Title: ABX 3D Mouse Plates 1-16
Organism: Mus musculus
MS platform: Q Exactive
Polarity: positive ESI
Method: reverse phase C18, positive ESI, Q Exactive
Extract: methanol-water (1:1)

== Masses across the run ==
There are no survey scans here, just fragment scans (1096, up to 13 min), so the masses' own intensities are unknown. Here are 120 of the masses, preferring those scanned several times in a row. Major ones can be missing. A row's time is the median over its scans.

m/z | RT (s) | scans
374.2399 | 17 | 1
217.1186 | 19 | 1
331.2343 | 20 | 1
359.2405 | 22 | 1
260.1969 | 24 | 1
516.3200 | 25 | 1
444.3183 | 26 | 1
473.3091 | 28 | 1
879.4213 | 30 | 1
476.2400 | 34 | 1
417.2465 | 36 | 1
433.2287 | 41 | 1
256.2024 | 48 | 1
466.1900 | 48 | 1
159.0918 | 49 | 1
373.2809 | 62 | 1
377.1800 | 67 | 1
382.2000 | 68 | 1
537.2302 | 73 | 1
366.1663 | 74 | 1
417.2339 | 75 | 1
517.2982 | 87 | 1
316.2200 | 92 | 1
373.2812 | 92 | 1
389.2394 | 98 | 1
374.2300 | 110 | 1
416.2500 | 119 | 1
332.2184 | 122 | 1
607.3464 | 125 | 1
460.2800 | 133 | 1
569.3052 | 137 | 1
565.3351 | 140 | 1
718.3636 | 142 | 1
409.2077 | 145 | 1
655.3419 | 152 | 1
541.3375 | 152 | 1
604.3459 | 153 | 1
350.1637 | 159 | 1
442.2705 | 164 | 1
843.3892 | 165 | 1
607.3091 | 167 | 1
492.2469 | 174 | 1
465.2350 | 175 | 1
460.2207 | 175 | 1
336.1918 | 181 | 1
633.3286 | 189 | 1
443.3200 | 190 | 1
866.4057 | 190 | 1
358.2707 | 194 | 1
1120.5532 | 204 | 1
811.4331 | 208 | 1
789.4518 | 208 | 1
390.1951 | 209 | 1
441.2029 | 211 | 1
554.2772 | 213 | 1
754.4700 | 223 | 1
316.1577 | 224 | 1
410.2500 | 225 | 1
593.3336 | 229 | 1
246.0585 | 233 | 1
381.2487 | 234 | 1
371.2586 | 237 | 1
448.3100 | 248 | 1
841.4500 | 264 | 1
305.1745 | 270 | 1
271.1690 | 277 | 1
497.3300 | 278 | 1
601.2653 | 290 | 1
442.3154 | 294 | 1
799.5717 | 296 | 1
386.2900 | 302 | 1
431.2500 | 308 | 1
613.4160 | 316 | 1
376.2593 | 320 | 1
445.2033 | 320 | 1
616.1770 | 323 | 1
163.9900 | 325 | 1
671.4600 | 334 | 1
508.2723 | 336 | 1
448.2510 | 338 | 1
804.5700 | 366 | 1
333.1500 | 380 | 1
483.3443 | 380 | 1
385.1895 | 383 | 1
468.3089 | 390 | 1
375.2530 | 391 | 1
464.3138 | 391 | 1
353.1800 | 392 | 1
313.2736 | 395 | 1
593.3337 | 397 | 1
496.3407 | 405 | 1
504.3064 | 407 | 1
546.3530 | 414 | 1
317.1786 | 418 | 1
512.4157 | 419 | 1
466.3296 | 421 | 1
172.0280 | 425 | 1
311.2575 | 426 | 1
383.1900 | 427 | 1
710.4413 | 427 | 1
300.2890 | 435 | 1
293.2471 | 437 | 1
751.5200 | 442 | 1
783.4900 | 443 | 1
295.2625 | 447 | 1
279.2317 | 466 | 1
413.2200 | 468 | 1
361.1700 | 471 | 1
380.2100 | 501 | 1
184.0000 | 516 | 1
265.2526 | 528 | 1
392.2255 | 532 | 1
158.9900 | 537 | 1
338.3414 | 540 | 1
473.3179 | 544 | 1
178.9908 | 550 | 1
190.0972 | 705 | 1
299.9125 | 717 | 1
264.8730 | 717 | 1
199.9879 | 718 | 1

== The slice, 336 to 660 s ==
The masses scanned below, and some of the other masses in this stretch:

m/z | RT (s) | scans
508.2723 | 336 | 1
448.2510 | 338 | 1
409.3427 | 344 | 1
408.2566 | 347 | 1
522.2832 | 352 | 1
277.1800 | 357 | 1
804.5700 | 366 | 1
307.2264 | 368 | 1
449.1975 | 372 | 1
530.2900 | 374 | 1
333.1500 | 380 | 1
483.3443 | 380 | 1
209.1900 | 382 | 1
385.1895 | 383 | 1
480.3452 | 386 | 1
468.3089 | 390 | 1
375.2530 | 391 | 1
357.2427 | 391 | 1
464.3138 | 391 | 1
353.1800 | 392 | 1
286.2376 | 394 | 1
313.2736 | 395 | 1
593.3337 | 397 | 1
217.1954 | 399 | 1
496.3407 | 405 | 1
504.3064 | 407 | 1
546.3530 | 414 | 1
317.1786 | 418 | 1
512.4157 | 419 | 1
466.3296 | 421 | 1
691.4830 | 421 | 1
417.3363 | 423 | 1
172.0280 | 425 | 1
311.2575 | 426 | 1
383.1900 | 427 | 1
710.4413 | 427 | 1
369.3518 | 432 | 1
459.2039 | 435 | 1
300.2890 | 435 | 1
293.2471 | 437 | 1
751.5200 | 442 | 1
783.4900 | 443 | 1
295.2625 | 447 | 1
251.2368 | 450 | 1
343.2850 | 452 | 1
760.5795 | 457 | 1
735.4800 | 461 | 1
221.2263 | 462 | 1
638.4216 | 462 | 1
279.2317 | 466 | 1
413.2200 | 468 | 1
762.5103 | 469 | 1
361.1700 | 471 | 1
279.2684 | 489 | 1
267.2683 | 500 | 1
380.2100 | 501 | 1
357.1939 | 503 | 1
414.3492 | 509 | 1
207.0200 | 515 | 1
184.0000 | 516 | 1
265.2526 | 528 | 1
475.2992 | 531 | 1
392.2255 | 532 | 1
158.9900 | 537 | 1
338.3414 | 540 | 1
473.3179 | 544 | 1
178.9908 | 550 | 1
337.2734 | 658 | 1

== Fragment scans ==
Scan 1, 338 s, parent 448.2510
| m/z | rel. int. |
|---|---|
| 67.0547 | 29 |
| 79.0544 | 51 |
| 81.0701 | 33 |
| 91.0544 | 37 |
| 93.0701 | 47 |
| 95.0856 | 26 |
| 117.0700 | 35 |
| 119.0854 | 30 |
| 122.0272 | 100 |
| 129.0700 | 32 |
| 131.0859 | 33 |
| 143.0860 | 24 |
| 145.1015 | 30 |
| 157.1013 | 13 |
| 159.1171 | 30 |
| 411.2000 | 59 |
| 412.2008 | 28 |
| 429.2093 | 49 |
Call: Ion formula probably C25H38NO4S+.
Peaks:
159.1171: C12H15+
157.1013: C12H13+
145.1015: C11H13+
143.0860: C11H11+
131.0859: C10H11+
129.0700: C10H9+
122.0272: C3H8NO2S+
119.0854: C9H11+
117.0700: C9H9+
95.0856: C7H11+
93.0701: C7H9+
91.0544: C7H7+
81.0701: C6H9+
79.0544: C6H7+
67.0547: C5H7+

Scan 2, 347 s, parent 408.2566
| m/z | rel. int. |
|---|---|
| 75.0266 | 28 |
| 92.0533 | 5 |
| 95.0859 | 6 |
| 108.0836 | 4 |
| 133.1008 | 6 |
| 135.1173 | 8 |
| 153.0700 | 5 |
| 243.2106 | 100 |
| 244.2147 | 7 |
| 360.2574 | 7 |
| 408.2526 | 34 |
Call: Formula only (level 4): C23H37NO3S, [M+H]+.
Peaks:
408.2526: C23H38NO3S+ precursor
243.2106: C18H27+
153.0700: C12H9+
135.1173: C10H15+
133.1008: C10H13+
95.0859: C7H11+
92.0533: C3H10NS+
75.0266: C3H7S+

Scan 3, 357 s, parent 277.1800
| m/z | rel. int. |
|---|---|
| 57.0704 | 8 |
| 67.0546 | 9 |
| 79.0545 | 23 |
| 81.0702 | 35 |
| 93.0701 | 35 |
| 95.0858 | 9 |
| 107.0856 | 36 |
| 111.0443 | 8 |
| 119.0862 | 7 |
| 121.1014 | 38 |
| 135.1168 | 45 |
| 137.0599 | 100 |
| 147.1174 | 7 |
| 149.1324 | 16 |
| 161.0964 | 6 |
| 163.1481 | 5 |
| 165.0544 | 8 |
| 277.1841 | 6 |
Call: The ion is C17H25O3+.
Peaks:
165.0544: C9H9O3+
163.1481: C12H19+
161.0964: C11H13O+
149.1324: C11H17+
147.1174: C11H15+
137.0599: C8H9O2+
135.1168: C10H15+
121.1014: C9H13+
119.0862: C9H11+
111.0443: C6H7O2+
107.0856: C8H11+
95.0858: C7H11+
93.0701: C7H9+
81.0702: C6H9+
79.0545: C6H7+
67.0546: C5H7+
57.0704: C4H9+

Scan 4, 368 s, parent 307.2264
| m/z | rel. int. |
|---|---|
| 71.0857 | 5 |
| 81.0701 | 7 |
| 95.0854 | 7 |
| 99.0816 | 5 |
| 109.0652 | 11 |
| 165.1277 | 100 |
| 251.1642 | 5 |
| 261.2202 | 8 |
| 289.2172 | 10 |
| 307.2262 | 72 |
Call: The ion is C19H31O3+.
Peaks:
307.2262: C19H31O3+ precursor
289.2172: C19H29O2+ (H2O lost)
251.1642: C15H23O3+ (C4H8 lost)
165.1277: C11H17O+
109.0652: C7H9O+
99.0816: C6H11O+
95.0854: C7H11+
81.0701: C6H9+
71.0857: C5H11+

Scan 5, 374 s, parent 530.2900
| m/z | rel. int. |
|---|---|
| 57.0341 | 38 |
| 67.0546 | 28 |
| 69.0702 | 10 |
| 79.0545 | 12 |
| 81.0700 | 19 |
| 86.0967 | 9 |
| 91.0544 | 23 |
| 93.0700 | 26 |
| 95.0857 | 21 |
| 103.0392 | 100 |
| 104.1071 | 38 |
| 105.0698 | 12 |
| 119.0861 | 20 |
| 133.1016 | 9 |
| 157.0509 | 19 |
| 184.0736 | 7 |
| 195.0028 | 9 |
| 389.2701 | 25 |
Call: The ion is C26H45NO8P+. Class: Glycerophospholipids.
Peaks:
389.2701: C24H37O4+
184.0736: C5H15NO4P+
133.1016: C10H13+
119.0861: C9H11+
105.0698: C8H9+
104.1071: C5H14NO+
103.0392: C4H7O3+
95.0857: C7H11+
93.0700: C7H9+
91.0544: C7H7+
86.0967: C5H12N+
81.0700: C6H9+
79.0545: C6H7+
69.0702: C5H9+
67.0546: C5H7+
57.0341: C3H5O+

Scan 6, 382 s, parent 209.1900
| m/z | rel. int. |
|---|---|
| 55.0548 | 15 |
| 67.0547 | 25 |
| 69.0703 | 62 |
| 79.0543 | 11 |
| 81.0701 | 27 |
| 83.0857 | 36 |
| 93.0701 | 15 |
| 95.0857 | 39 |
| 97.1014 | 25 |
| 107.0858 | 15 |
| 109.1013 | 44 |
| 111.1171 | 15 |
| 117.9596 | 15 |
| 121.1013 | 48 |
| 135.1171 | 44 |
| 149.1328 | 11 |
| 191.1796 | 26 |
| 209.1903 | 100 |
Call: The ion is C14H25O+. Class: Fatty Acyls.
Peaks:
209.1903: C14H25O+ precursor
191.1796: C14H23+ (H2O lost)
149.1328: C11H17+ (C3H8O lost)
135.1171: C10H15+ (C4H10O lost)
121.1013: C9H13+ (C5H12O lost)
111.1171: C8H15+ (C6H10O lost)
109.1013: C8H13+
107.0858: C8H11+
97.1014: C7H13+
95.0857: C7H11+
93.0701: C7H9+
83.0857: C6H11+
81.0701: C6H9+
79.0543: C6H7+
69.0703: C5H9+
67.0547: C5H7+
55.0548: C4H7+

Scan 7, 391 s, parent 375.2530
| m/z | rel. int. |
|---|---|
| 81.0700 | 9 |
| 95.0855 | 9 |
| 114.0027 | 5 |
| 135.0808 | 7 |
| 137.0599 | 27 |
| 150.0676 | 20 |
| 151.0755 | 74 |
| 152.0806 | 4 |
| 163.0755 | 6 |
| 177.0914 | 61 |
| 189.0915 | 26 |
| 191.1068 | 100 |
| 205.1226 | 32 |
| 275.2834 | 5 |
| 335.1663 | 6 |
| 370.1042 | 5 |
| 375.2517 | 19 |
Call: The ion is C23H35O4+.
Peaks:
375.2517: C23H35O4+ precursor
205.1226: C13H17O2+
191.1068: C12H15O2+
189.0915: C12H13O2+
177.0914: C11H13O2+
163.0755: C10H11O2+
151.0755: C9H11O2+
150.0676: C9H10O2+•
137.0599: C8H9O2+
135.0808: C9H11O+
95.0855: C7H11+
81.0700: C6H9+

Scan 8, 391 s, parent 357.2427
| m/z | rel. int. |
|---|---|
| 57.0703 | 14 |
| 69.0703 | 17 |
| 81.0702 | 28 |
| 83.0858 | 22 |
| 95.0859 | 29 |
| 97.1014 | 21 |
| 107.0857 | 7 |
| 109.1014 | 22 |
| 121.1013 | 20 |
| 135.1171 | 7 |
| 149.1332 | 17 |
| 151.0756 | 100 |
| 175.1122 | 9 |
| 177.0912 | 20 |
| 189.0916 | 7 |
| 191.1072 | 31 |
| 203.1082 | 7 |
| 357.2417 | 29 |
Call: The ion is C23H33O3+.
Peaks:
357.2417: C23H33O3+ precursor
191.1072: C12H15O2+
189.0916: C12H13O2+
177.0912: C11H13O2+
175.1122: C12H15O+
151.0756: C9H11O2+
149.1332: C11H17+
135.1171: C10H15+
121.1013: C9H13+
109.1014: C8H13+
107.0857: C8H11+
97.1014: C7H13+
95.0859: C7H11+
83.0858: C6H11+
81.0702: C6H9+
69.0703: C5H9+
57.0703: C4H9+

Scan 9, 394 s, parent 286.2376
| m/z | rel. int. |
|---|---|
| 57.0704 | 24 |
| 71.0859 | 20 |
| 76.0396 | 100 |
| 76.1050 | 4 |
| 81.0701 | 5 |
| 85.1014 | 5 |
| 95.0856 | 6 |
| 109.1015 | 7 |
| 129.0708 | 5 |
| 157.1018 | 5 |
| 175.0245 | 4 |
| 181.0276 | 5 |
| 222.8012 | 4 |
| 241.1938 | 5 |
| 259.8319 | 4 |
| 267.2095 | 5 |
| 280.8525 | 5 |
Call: [M+H]+ of C16H31NO3. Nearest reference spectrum Gly-C14:0, CCCCCCCCCCCCCC(=O)NCC(=O)O; the fit is partial, so an isomer is as likely. The spectrum does not place double bonds or branches. Belongs to Carboxylic acids and derivatives.
Peaks:
109.1015: C8H13+
95.0856: C7H11+
85.1014: C6H13+
81.0701: C6H9+
76.0396: C2H6NO2+
71.0859: C5H11+
57.0704: C4H9+

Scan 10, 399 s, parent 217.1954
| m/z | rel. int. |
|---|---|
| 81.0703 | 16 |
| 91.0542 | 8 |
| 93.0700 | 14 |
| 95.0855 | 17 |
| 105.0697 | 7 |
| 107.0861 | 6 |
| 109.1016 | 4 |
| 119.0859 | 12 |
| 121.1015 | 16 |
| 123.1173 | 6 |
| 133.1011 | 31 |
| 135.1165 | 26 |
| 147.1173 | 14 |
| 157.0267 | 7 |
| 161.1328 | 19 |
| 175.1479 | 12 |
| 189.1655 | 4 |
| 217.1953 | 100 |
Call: The ion is C16H25+.
Peaks:
217.1953: C16H25+ precursor
175.1479: C13H19+ (C3H6 lost)
161.1328: C12H17+ (C4H8 lost)
147.1173: C11H15+ (C5H10 lost)
135.1165: C10H15+ (C6H10 lost)
133.1011: C10H13+ (C6H12 lost)
123.1173: C9H15+ (C7H10 lost)
121.1015: C9H13+ (C7H12 lost)
119.0859: C9H11+ (C7H14 lost)
109.1016: C8H13+
107.0861: C8H11+
105.0697: C8H9+
95.0855: C7H11+
93.0700: C7H9+
91.0542: C7H7+
81.0703: C6H9+

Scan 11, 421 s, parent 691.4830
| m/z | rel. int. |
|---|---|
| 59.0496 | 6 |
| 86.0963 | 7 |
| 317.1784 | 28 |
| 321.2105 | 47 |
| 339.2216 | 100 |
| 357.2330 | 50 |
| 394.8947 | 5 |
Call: By mass alone: 86.0963 C5H12N+, 59.0496 C3H7O+.

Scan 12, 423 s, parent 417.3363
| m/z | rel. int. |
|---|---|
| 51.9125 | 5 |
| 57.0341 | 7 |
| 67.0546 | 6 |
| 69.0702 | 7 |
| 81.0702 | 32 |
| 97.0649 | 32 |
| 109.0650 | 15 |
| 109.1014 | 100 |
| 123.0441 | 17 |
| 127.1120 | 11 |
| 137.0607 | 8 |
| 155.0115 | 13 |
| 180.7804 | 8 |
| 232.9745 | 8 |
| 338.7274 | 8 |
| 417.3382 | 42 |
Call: Likely formula C27H44O3 ([M+H]+, ion C27H45O3+). Class: Steroids and steroid derivatives.
Peaks:
417.3382: C27H45O3+ precursor
137.0607: C8H9O2+
127.1120: C8H15O+
123.0441: C7H7O2+
109.1014: C8H13+
109.0650: C7H9O+
97.0649: C6H9O+
81.0702: C6H9+
69.0702: C5H9+
67.0546: C5H7+
57.0341: C3H5O+
Ranked candidates for C27H44O3 [M+H]+:
20,22-Dihydroxycholest-4-en-3-one, CC(C)CCC(O)C(C)(O)C1CCC2C3CCC4=CC(=O)CCC4(C)C3CCC21C (0.10)
CC(C(O)CCC(C)(C)O)C1CCC2C3CCC4=CC(=O)CCC4(C)C3CCC12C (0.07)
CC(CCCC(C)(O)CO)C1CCC2C3CCC4=CC(=O)CCC4(C)C3CCC12C (0.06)
not listed (0.77)

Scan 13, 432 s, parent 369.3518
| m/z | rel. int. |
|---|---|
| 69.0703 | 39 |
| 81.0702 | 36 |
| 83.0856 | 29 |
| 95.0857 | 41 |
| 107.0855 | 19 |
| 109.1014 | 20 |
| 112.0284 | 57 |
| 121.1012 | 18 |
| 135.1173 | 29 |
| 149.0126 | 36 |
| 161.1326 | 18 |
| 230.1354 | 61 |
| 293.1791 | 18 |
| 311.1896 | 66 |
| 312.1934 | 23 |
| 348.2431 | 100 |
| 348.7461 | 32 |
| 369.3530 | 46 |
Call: Ion formula probably C27H45+. Some main peaks are unassigned, so the spectrum may be mixed.

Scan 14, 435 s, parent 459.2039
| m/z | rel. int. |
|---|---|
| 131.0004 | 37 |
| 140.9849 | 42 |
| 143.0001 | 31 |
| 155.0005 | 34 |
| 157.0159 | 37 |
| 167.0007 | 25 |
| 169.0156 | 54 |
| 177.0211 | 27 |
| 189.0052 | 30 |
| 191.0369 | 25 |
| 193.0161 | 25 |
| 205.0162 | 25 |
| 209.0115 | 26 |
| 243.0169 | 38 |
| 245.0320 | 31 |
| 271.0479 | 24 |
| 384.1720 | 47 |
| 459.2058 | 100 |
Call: Reads as metal adduct ion.

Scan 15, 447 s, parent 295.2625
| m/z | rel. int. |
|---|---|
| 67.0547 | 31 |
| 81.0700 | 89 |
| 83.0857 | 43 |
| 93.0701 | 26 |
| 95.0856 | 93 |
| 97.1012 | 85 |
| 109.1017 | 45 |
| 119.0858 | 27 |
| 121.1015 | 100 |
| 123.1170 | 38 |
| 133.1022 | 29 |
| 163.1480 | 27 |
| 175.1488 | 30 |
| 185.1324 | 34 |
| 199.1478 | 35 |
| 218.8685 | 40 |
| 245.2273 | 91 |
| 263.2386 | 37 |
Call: The ion is C19H35O2+. Class: Fatty Acyls.
Peaks:
245.2273: C18H29+
163.1480: C12H19+
133.1022: C10H13+
123.1170: C9H15+
121.1015: C9H13+
119.0858: C9H11+
109.1017: C8H13+
97.1012: C7H13+
95.0856: C7H11+
93.0701: C7H9+
83.0857: C6H11+
81.0700: C6H9+
67.0547: C5H7+

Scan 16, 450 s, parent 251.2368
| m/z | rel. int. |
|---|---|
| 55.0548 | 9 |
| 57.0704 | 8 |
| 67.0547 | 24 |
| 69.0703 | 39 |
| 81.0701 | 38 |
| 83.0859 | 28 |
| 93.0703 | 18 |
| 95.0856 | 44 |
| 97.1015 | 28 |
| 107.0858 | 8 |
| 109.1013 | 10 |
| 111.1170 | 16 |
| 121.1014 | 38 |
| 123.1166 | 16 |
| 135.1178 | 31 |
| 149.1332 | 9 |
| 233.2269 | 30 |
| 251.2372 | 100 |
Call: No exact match. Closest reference: FA 18:1 ([M+H-H2O]+ 265.2526), shifted by -14.0157 (-CH2). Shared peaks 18, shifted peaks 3. That gives C17H31O+. The formula is firmer than the structure.
Peaks:
251.2372: C17H31O+ precursor
233.2269: C17H29+ (H2O lost)
149.1332: C11H17+
135.1178: C10H15+
123.1166: C9H15+
121.1014: C9H13+
111.1170: C8H15+
109.1013: C8H13+
107.0858: C8H11+
97.1015: C7H13+
95.0856: C7H11+
93.0703: C7H9+
83.0859: C6H11+
81.0701: C6H9+
69.0703: C5H9+
67.0547: C5H7+
57.0704: C4H9+
55.0548: C4H7+

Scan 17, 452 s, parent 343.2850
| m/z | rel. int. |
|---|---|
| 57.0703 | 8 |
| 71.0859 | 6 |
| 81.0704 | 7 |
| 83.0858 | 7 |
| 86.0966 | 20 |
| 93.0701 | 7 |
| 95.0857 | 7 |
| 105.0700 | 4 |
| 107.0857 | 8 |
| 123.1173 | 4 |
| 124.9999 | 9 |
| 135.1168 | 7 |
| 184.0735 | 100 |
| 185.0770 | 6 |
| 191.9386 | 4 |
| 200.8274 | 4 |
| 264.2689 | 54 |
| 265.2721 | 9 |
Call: By mass alone: 135.1168 C10H15+, 107.0857 C8H11+, 95.0857 C7H11+, 93.0701 C7H9+, 86.0966 C5H12N+, 83.0858 C6H11+, 81.0704 C6H9+, 71.0859 C5H11+, 57.0703 C4H9+.

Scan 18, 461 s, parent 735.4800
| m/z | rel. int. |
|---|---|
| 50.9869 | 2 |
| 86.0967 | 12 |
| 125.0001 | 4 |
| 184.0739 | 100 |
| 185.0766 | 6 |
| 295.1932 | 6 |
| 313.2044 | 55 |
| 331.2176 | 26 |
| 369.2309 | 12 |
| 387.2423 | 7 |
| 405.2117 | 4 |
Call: Ranked ion formulas (unconfirmed): C40H67N2O10+ 0.10. By mass alone: 86.0967 C5H12N+.

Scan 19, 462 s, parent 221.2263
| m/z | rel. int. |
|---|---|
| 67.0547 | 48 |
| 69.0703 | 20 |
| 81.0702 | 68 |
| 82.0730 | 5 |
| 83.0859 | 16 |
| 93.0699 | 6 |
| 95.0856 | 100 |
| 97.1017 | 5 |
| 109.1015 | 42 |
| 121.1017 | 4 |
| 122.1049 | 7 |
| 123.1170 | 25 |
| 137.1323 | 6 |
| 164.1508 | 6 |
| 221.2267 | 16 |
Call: The ion is C16H29+.
Peaks:
221.2267: C16H29+ precursor
137.1323: C10H17+ (C6H12 lost)
123.1170: C9H15+ (C7H14 lost)
109.1015: C8H13+
97.1017: C7H13+
95.0856: C7H11+
93.0699: C7H9+
83.0859: C6H11+
81.0702: C6H9+
69.0703: C5H9+
67.0547: C5H7+

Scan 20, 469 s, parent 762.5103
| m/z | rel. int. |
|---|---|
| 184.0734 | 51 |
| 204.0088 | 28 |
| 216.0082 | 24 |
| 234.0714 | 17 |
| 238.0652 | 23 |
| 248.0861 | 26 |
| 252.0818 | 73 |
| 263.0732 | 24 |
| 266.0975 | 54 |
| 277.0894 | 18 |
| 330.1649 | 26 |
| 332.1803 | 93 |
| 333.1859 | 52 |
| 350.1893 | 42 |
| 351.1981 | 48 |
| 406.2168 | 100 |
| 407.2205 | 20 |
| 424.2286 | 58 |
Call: The ion is best explained as C43H73NO8P+.
Peaks:
406.2168: C29H28NO+
351.1981: C26H25N+•
350.1893: C19H29NO3P+
333.1859: C23H25O2+
277.0894: C21H11N+•
266.0975: C20H12N+
252.0818: C19H10N+
184.0734: C5H15NO4P+

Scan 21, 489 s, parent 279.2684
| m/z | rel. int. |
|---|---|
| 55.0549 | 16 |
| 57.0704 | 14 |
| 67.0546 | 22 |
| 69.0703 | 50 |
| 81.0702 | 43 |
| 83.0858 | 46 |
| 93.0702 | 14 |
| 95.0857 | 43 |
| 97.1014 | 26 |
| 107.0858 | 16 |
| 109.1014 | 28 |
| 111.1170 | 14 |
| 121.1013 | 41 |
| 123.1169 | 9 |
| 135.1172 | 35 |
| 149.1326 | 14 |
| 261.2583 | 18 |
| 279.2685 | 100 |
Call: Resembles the [M+H-H2O]+ spectrum of FA 16:1 (m/z 237.2213); the precursor differs by +C3H6. (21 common, 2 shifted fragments) Ion formula C19H35O+. Suggests C3H6 more (longer chain).
Peaks:
279.2685: C19H35O+ precursor
261.2583: C19H33+ (H2O lost)
149.1326: C11H17+
135.1172: C10H15+
123.1169: C9H15+
121.1013: C9H13+
111.1170: C8H15+
109.1014: C8H13+
107.0858: C8H11+
97.1014: C7H13+
95.0857: C7H11+
93.0702: C7H9+
83.0858: C6H11+
81.0702: C6H9+
69.0703: C5H9+
67.0546: C5H7+
57.0704: C4H9+
55.0549: C4H7+

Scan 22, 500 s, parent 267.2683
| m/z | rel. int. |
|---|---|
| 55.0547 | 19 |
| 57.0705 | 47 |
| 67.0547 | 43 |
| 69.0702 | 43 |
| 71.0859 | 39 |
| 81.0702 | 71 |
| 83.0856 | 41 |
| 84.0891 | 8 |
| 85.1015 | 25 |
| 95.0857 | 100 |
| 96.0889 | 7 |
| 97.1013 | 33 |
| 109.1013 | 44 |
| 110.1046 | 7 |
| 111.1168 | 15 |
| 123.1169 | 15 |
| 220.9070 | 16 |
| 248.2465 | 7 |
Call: The ion is C18H35O+. Class: Fatty Acyls.
Peaks:
123.1169: C9H15+
111.1168: C8H15+
109.1013: C8H13+
97.1013: C7H13+
95.0857: C7H11+
85.1015: C6H13+
83.0856: C6H11+
81.0702: C6H9+
71.0859: C5H11+
69.0702: C5H9+
67.0547: C5H7+
57.0705: C4H9+
55.0547: C4H7+

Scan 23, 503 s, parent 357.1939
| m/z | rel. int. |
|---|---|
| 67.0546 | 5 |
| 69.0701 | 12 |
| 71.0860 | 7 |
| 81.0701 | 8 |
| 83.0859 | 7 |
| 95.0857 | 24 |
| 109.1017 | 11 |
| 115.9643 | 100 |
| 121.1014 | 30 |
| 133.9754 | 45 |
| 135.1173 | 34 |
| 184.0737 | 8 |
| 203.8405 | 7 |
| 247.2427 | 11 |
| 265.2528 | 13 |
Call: By mass alone: 135.1173 C10H15+, 121.1014 C9H13+, 109.1017 C8H13+, 95.0857 C7H11+, 83.0859 C6H11+, 81.0701 C6H9+, 71.0860 C5H11+, 69.0701 C5H9+, 67.0546 C5H7+.

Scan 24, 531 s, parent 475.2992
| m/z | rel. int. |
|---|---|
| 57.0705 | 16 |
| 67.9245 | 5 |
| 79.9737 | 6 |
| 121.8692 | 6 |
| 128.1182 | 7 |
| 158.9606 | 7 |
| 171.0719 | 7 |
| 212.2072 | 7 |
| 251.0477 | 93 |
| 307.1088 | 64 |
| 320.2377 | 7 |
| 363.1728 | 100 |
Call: Tentatively bis(2,4-ditert-butylphenyl) hydrogen phosphate, CC(C)(C)c1ccc(OP(=O)(O)Oc2ccc(C(C)(C)C)cc2C(C)(C)C)c(C(C)(C)C)c1 (C28H43O4P, [M+H]+). Class: Organic phosphoric acids and derivatives.
Peaks:
363.1728: C20H28O4P+
307.1088: C16H20O4P+
251.0477: C12H12O4P+
57.0705: C4H9+
Ranked candidates for C28H43O4P [M+H]+:
bis(2,4-ditert-butylphenyl) hydrogen phosphate, CC(C)(C)c1ccc(OP(=O)(O)Oc2ccc(C(C)(C)C)cc2C(C)(C)C)c(C(C)(C)C)c1 (0.56)
not listed (0.44)

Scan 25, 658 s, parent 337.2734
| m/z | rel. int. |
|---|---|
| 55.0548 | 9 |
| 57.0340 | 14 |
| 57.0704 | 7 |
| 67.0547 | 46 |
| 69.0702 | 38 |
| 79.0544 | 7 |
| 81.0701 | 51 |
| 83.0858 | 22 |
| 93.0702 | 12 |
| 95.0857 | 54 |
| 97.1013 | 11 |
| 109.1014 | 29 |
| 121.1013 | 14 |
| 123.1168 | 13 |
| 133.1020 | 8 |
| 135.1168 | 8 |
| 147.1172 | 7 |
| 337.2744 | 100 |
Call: A weak lead: MG 18:2, C21H38O4, [M+H-H2O]+.
Peaks:
337.2744: C21H37O3+ precursor
147.1172: C11H15+
135.1168: C10H15+
133.1020: C10H13+
123.1168: C9H15+
121.1013: C9H13+
109.1014: C8H13+
97.1013: C7H13+
95.0857: C7H11+
93.0702: C7H9+
83.0858: C6H11+
81.0701: C6H9+
79.0544: C6H7+
69.0702: C5H9+
67.0547: C5H7+
57.0704: C4H9+
57.0340: C3H5O+
55.0548: C4H7+

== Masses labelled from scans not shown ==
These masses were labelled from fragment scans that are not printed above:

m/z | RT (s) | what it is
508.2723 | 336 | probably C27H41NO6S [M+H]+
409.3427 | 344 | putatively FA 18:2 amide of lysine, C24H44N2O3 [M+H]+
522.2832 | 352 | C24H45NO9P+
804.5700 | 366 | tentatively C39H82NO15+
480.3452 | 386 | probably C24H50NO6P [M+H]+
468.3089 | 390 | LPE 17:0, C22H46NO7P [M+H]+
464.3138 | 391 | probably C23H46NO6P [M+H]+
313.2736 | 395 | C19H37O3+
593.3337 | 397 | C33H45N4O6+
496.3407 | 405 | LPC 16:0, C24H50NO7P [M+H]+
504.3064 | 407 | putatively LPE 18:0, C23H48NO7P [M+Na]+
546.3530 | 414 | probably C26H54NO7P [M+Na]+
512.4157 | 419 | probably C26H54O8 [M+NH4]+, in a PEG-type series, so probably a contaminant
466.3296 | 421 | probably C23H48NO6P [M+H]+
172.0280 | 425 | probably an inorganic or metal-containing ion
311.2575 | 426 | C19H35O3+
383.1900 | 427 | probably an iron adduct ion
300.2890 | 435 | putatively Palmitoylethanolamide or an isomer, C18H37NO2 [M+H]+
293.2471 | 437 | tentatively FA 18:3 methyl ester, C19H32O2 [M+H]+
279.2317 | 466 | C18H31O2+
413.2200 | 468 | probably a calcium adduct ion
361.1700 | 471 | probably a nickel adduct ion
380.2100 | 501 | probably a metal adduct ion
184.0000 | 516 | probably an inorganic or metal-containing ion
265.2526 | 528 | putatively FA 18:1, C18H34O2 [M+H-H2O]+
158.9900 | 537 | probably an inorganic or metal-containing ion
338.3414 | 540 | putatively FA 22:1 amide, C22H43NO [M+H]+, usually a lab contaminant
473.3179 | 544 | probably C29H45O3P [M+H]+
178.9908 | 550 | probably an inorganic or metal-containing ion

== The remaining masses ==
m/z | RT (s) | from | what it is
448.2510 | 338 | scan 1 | tentatively C25H38NO4S+
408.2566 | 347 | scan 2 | probably C23H37NO3S [M+H]+
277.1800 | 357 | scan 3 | C17H25O3+
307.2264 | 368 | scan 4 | C19H31O3+
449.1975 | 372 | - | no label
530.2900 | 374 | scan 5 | C26H45NO8P+
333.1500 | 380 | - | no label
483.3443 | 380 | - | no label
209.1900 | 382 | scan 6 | C14H25O+
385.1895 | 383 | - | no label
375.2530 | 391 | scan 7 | C23H35O4+
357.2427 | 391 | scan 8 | C23H33O3+
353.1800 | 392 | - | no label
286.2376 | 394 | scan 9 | tentatively Gly-C14:0 or an isomer, C16H31NO3 [M+H]+
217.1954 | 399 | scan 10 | C16H25+
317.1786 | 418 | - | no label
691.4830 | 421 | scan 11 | no label
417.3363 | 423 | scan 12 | probably C27H44O3 [M+H]+
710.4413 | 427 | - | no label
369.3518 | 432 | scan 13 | tentatively C27H45+ (the spectrum may be mixed)
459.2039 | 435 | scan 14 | probably a metal adduct ion
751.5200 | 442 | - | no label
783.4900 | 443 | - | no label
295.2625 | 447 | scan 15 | C19H35O2+
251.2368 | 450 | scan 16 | C17H31O+
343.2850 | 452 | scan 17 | no label
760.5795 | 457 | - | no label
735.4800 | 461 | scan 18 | no label
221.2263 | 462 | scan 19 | C16H29+
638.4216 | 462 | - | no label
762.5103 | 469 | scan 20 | C43H73NO8P+
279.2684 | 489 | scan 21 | C19H35O+
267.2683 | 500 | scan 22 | C18H35O+
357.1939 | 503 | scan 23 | no label
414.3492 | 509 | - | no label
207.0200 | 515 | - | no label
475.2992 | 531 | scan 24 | tentatively bis(2,4-ditert-butylphenyl) hydrogen phosphate, C28H43O4P [M+H]+, usually a lab contaminant
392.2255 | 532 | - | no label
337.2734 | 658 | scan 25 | tentatively MG 18:2, C21H38O4 [M+H-H2O]+